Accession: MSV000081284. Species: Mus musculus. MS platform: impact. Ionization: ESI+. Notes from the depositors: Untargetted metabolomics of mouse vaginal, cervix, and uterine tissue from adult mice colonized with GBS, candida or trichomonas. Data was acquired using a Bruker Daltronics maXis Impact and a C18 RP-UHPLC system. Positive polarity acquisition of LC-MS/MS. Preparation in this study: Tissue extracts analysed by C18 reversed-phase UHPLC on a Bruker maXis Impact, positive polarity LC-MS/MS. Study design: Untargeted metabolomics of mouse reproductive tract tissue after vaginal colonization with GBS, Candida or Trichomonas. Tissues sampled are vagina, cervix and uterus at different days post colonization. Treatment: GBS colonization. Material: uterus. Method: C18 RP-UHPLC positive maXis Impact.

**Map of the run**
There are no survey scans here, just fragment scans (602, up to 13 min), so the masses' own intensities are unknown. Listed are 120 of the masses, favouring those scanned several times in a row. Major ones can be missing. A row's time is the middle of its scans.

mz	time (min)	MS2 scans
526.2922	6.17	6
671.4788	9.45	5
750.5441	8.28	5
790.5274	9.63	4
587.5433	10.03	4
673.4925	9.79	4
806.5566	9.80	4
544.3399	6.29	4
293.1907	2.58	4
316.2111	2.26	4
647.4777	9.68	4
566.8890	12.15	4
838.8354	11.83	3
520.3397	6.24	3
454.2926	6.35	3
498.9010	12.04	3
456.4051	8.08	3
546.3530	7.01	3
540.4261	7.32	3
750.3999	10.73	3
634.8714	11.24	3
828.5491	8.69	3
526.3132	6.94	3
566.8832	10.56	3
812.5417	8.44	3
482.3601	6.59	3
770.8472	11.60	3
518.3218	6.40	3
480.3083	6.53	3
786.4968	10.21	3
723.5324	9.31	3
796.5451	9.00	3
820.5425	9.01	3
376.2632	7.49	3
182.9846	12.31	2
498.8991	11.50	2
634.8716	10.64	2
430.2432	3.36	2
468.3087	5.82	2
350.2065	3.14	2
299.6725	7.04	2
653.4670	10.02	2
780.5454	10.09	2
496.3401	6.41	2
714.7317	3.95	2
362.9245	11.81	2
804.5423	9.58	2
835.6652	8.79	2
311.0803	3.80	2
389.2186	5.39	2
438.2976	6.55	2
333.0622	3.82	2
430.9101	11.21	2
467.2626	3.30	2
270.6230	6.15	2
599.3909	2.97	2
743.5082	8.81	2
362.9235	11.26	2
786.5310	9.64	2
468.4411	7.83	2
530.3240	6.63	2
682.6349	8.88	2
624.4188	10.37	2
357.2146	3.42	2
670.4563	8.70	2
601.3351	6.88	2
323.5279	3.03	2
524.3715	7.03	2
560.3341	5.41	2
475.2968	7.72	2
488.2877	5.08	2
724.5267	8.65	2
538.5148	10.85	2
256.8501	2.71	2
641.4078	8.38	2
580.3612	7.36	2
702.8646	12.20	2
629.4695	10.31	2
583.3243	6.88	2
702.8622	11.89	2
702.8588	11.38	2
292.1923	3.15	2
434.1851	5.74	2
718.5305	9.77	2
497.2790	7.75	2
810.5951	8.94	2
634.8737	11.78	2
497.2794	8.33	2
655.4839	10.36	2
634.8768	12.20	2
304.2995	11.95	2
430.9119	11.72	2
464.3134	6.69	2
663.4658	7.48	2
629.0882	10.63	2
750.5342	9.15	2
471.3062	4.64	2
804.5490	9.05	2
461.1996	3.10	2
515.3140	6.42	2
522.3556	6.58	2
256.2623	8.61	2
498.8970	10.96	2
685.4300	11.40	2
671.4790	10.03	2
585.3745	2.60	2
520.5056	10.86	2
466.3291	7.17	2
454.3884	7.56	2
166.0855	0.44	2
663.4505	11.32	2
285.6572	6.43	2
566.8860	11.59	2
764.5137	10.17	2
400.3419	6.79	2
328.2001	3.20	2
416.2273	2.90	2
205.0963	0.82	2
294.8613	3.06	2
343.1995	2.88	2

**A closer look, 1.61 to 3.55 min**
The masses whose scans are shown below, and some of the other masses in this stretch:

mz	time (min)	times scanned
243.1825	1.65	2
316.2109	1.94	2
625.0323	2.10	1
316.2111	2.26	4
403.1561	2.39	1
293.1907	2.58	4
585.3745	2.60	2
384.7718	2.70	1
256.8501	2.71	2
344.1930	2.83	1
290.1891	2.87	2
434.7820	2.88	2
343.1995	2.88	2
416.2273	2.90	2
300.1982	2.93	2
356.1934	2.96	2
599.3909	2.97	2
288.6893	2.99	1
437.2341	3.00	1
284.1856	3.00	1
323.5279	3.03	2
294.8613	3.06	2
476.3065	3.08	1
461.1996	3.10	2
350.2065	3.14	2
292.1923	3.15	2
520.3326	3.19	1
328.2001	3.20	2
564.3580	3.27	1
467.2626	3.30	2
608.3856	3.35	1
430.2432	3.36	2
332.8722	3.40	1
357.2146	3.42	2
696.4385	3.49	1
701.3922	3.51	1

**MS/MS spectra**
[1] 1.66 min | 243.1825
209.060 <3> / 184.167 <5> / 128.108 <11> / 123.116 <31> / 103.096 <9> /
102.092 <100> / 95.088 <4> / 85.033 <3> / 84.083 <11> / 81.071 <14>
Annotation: Candidate ion formulas, none certain: C11H23N4O2+ 0.08. By mass alone: 128.108 C7H14NO+, 123.116 C9H15+, 102.092 C5H12NO+.

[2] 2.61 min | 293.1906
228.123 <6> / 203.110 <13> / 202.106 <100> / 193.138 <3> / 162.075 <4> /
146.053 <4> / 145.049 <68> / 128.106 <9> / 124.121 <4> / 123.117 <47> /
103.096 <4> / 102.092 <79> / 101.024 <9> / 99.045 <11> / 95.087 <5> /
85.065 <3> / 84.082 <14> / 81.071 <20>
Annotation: By mass alone: 123.117 C9H15+, 102.092 C5H12NO+.

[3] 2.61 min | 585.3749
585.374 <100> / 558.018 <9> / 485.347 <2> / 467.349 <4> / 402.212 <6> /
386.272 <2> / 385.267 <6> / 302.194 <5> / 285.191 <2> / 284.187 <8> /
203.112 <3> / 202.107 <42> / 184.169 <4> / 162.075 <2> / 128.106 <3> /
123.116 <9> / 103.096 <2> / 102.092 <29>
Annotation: Ion C30H53N2O9+, likely [M+H]+ of C30H52N2O9; structure open. Estimated probability 0.72.
Assigned peaks:
  102.092 C5H12NO+
  123.116 C9H15+
  128.106 C7H14NO+
  162.075 C6H12NO4+
  184.169 C11H22NO+
  202.107 C9H16NO4+
  284.187 C15H26NO4+
  385.267 C20H37N2O5+
  402.212 C19H32NO8+
  467.349 C26H47N2O5+
  485.347 C27H49O7+
  585.374 C30H53N2O9+ precursor

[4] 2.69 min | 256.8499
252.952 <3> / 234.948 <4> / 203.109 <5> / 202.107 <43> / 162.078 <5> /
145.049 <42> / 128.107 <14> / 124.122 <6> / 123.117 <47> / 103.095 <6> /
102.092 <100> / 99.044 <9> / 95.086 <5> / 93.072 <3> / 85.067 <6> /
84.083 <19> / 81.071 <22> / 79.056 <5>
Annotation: No annotation.

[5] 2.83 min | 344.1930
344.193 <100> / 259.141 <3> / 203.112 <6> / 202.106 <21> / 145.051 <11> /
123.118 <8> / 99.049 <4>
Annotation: Ion formula probably C17H27N3NaO3+. Another ion of the same compound would help confirm this.

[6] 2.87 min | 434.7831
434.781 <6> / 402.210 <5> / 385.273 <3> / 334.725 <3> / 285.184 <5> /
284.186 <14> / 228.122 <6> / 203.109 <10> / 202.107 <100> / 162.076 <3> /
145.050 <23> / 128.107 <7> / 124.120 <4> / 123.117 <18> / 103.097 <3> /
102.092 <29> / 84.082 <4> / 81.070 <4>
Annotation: By mass alone: 123.117 C9H15+, 102.092 C5H12NO+.

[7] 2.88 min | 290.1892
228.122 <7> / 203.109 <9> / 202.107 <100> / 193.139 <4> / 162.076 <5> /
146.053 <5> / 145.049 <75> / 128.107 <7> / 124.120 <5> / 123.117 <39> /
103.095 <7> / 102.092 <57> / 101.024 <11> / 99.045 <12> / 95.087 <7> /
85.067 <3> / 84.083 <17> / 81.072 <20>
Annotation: By mass alone: 123.117 C9H15+, 102.092 C5H12NO+, 99.045 C5H7O2+.

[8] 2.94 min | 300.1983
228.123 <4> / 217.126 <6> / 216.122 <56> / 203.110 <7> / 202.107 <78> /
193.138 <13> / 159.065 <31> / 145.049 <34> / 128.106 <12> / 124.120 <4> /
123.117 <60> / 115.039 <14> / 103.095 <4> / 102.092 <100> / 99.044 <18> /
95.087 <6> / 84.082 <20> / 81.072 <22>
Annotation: Reads as magnesium adduct ion (MgC12H31NO4Na+). Estimated probability 0.56.

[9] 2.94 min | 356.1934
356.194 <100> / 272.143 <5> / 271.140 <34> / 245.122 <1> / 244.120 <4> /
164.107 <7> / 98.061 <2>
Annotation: The ion is C18H27N3NaO3+. Another ion of the same compound would help confirm this.

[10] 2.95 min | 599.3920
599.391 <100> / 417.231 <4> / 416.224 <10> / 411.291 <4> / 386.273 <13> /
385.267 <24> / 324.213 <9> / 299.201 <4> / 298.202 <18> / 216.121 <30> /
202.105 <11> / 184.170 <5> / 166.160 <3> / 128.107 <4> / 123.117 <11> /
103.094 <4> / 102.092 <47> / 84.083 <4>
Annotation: By mass alone: 166.160 C11H20N+, 128.107 C7H14NO+, 123.117 C9H15+, 102.092 C5H12NO+.

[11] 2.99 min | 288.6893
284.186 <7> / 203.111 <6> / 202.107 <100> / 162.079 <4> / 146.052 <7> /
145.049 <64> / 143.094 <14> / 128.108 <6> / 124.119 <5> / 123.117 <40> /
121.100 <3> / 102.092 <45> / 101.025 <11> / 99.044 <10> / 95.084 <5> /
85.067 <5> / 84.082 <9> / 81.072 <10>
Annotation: By mass alone: 84.082 C5H10N+.

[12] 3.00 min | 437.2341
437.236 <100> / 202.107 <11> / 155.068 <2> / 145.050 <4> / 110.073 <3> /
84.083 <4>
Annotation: Ion formula probably C18H38NaO10+. Another ion of the same compound would help confirm this.

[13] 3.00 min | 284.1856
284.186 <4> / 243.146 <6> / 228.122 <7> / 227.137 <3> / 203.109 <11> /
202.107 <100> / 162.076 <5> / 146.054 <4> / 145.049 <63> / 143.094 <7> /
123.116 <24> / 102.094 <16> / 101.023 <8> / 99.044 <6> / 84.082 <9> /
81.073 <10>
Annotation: Ion formula probably C15H26NO4+. A better scan would help confirm this. Estimated probability 0.74.
Assigned peaks:
  99.044 C5H7O2+
  101.023 C4H5O3+
  145.049 C6H9O4+
  162.076 C6H12NO4+
  202.107 C9H16NO4+
  228.122 C11H18NO4+
  284.186 C15H26NO4+ precursor

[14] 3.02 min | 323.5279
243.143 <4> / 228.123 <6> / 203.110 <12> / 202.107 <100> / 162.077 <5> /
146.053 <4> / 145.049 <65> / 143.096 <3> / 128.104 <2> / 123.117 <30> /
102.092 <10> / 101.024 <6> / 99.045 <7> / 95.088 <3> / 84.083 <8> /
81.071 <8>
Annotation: By mass alone: 123.117 C9H15+, 102.092 C5H12NO+, 101.024 C4H5O3+, 99.045 C5H7O2+.

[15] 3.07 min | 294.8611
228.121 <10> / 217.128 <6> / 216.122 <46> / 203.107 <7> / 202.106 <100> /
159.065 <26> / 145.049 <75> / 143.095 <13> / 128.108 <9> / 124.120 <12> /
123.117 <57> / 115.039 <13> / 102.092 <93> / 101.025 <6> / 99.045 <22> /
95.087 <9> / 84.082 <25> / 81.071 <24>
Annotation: Unassigned.

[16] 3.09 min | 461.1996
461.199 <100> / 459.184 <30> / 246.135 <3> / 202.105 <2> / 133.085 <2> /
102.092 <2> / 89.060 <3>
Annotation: By mass alone: 102.092 C5H12NO+, 89.060 C4H9O2+.

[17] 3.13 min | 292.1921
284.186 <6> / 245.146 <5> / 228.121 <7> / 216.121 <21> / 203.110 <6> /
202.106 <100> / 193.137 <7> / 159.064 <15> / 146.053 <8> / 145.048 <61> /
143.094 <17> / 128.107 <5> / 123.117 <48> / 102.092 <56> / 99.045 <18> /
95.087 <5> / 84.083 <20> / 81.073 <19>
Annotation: By mass alone: 123.117 C9H15+, 102.092 C5H12NO+, 99.045 C5H7O2+.

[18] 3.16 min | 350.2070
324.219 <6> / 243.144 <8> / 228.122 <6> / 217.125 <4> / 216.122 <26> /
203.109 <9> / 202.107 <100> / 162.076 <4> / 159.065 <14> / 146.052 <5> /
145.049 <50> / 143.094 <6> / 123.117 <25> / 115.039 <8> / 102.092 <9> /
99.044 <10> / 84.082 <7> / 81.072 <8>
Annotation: Ion C18H28N3O4+, likely [M+H]+ of C18H27N3O4; structure open. A better scan would help confirm this. Estimated probability 0.72.
Assigned peaks:
  99.044 C5H7O2+
  102.092 C5H12NO+
  115.039 C5H7O3+
  123.117 C9H15+
  145.049 C6H9O4+
  159.065 C7H11O4+
  162.076 C6H12NO4+
  202.107 C9H16NO4+
  216.122 C10H18NO4+
  228.122 C11H18NO4+
Ranked candidates for C18H27N3O4 [M+H]+:
  Leu-Ala-Phe, CC(C)CC(N)C(=O)NC(C)C(=O)NC(Cc1ccccc1)C(=O)O (0.06)
  Phe-Ala-Ile, CCC(C)C(NC(=O)C(C)NC(=O)C(N)Cc1ccccc1)C(=O)O (0.06)
  Phe-Ile-Ala, CCC(C)C(NC(=O)C(N)Cc1ccccc1)C(=O)NC(C)C(=O)O (0.04)
  Ala-Phe-Leu, CC(C)CC(NC(=O)C(Cc1ccccc1)NC(=O)C(C)N)C(=O)O (0.04)
  Phe-Leu-Ala, CC(C)CC(NC(=O)C(N)Cc1ccccc1)C(=O)NC(C)C(=O)O (0.04)
  something else (0.76)

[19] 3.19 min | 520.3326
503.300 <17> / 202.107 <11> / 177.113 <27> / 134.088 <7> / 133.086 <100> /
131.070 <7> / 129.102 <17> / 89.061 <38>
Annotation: Tentatively undecaethylene glycol, OCCOCCOCCOCCOCCOCCOCCOCCOCCOCCOCCO (C22H46O12, [M+NH4]+). A better scan would help confirm this. Estimated probability 0.55.
Assigned peaks:
  131.070 C6H11O3+
  133.086 C6H13O3+
  202.107 C9H16NO4+
Ranked candidates for C22H46O12 [M+NH4]+:
  undecaethylene glycol, OCCOCCOCCOCCOCCOCCOCCOCCOCCOCCOCCO (0.55)
  CCOC(O)COCCOCCOCCOCCOCCOCCOCCOCCOCCO (0.03)
  something else (0.42)

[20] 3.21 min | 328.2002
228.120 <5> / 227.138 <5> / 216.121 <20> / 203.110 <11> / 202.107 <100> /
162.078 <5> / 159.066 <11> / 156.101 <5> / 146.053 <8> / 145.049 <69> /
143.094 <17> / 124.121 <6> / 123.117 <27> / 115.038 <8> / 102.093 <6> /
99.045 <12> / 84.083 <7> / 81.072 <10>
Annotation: By mass alone: 123.117 C9H15+, 115.038 C5H7O3+.

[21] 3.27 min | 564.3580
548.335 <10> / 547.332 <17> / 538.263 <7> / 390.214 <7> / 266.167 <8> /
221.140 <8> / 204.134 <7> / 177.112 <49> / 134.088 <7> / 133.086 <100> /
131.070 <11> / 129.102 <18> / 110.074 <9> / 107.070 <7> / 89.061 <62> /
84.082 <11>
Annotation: [M+NH4]+ of C24H50O13, probably dodecaethylene glycol, OCCOCCOCCOCCOCCOCCOCCOCCOCCOCCOCCOCCO. Estimated probability 0.77. Class: Organooxygen compounds.
Assigned peaks:
  107.070 C4H11O3+ (piece *OCCOCCO)
  131.070 C6H11O3+
  133.086 C6H13O3+ (piece *CCOCCOCCO)
  177.112 C8H17O4+ (piece *CCOCCOCCOCCO)
  547.332 C24H51O13+
Ranked candidates for C24H50O13 [M+NH4]+:
  dodecaethylene glycol, OCCOCCOCCOCCOCCOCCOCCOCCOCCOCCOCCOCCO (0.77)
  something else (0.23)

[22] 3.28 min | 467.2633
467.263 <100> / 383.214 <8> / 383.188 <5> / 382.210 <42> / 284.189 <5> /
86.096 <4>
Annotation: Ion C24H36N4NaO4+, likely [M+Na]+ of C24H36N4O4; structure open. A better scan would help confirm this. Estimated probability 0.74.
Assigned peaks:
  86.096 C5H12N+
  284.189 C18H24N2O+•
  382.210 C20H29N3NaO3+
  467.263 C24H36N4NaO4+ precursor
Ranked candidates for C24H36N4O4 [M+Na]+:
  CC(C)NC(=O)N1CCC(CC(=O)O)C(CCN2CC3CC(C2)c2cccc(=O)n2C3)C1 (0.10)
  CCCNC(=O)N(C)CC1Oc2ncc(C3=CCCC3)cc2C(=O)N(C(C)CO)CC1C (0.04)
  something else (0.86)

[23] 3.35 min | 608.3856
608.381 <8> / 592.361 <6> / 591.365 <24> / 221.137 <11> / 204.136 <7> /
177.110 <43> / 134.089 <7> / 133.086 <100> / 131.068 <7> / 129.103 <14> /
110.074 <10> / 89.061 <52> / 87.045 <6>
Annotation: The ion is C26H58NO14+. A better scan would help confirm this.

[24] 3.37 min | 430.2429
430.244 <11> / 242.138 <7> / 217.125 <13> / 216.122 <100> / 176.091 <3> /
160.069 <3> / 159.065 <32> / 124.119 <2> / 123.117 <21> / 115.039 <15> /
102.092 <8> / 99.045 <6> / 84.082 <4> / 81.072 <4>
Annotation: [M+H]+ of C21H35NO8, probably COC(=O)CCC(=O)OCCN1C(C)(C)CC(OC(=O)CCC(=O)OC)CC1(C)C. Estimated probability 0.78. Class: Carboxylic acids and derivatives.
Assigned peaks:
  99.045 C5H7O2+
  102.092 C5H12NO+
  115.039 C5H7O3+ (piece *C(=O)CCC(=O)OC)
  123.117 C9H15+
  159.065 C7H11O4+ (piece *CCOC(=O)CCC(=O)OC)
  216.122 C10H18NO4+
  242.138 C12H20NO4+
  430.244 C21H36NO8+ precursor
Ranked candidates for C21H35NO8 [M+H]+:
  COC(=O)CCC(=O)OCCN1C(C)(C)CC(OC(=O)CCC(=O)OC)CC1(C)C (0.78)
  something else (0.22)

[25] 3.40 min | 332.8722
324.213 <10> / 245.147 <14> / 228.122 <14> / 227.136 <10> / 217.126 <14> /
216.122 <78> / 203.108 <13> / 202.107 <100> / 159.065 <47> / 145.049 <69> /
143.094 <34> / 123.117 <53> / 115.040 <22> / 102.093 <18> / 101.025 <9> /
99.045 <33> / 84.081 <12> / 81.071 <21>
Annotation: By mass alone: 123.117 C9H15+, 115.040 C5H7O3+, 84.081 C5H10N+.

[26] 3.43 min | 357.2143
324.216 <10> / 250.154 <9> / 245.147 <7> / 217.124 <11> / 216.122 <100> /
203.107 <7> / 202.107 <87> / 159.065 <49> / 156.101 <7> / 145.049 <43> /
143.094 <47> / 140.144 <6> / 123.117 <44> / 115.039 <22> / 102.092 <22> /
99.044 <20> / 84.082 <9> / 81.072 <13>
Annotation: Reads as magnesium adduct ion (MgC17H34N2O2Cl+). Estimated probability 0.51.

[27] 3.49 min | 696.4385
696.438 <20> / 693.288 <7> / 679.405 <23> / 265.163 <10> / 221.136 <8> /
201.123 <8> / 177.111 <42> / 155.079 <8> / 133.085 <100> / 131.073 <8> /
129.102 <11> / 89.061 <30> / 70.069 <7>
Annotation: [M+NH4]+ of C30H62O16, probably HO-PEG15-OH, OCCOCCOCCOCCOCCOCCOCCOCCOCCOCCOCCOCCOCCOCCOCCO. A better scan would help confirm this. Estimated probability 0.74.
Assigned peaks:
  133.085 C6H13O3+ (piece *CCOCCOCCO)
  177.111 C8H17O4+ (piece *CCOCCOCCOCCO)
  265.163 C12H25O6+ (piece *CCOCCOCCOCCOCCOCCO)
  696.438 C30H66NO16+ precursor
Ranked candidates for C30H62O16 [M+NH4]+:
  HO-PEG15-OH, OCCOCCOCCOCCOCCOCCOCCOCCOCCOCCOCCOCCOCCOCCOCCO (0.74)
  something else (0.26)

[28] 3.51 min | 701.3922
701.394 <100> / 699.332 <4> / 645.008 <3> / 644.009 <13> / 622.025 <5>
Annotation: Appears at about the same time as scan 27, and together they fit one molecule, C30H62O16, as [M+NH4]+ there and [M+Na]+ here. The ion is then C30H62NaO16+.

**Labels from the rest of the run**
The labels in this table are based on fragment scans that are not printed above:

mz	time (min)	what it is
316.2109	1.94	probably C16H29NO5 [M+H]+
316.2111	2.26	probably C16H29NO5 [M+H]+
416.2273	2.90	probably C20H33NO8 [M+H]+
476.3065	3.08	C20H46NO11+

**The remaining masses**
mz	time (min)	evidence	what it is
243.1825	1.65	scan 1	unlabelled
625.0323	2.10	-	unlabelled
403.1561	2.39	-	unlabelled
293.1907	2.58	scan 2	unlabelled
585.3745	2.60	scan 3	probably C30H52N2O9 [M+H]+
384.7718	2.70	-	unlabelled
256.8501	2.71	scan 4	unlabelled
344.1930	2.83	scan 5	tentatively C17H27N3NaO3+
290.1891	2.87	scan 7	unlabelled
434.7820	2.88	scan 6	unlabelled
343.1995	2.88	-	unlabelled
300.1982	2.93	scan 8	probably a magnesium adduct ion
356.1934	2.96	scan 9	probably C18H27N3NaO3+
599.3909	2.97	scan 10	unlabelled
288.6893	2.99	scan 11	unlabelled
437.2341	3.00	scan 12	tentatively C18H38NaO10+
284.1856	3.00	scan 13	tentatively C15H26NO4+
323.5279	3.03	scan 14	unlabelled
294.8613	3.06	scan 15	unlabelled
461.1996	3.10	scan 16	unlabelled
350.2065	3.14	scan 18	probably C18H27N3O4 [M+H]+
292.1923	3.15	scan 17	unlabelled
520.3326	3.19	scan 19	tentatively undecaethylene glycol, C22H46O12 [M+NH4]+, usually a lab contaminant
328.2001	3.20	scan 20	unlabelled
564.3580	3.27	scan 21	likely dodecaethylene glycol, C24H50O13 [M+NH4]+, usually a lab contaminant
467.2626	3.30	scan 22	probably C24H36N4O4 [M+Na]+
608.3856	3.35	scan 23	probably C26H58NO14+
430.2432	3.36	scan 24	likely COC(=O)CCC(=O)OCCN1C(C)(C)CC(OC(=O)CCC(=O)OC)CC1(C)C, C21H35NO8 [M+H]+, usually a lab contaminant
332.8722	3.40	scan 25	unlabelled
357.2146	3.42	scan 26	probably a magnesium adduct ion
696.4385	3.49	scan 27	likely HO-PEG15-OH, C30H62O16 [M+NH4]+, usually a lab contaminant
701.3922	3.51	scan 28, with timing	probably [M+Na]+ of the molecule that gives 696.4385 (likely HO-PEG15-OH), usually a lab contaminant

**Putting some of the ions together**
- At 3.49 min, 2 masses probably come from one molecule, likely HO-PEG15-OH (C30H62O16), usually a lab contaminant: 696.4385 [M+NH4]+ and 701.3922 [M+Na]+.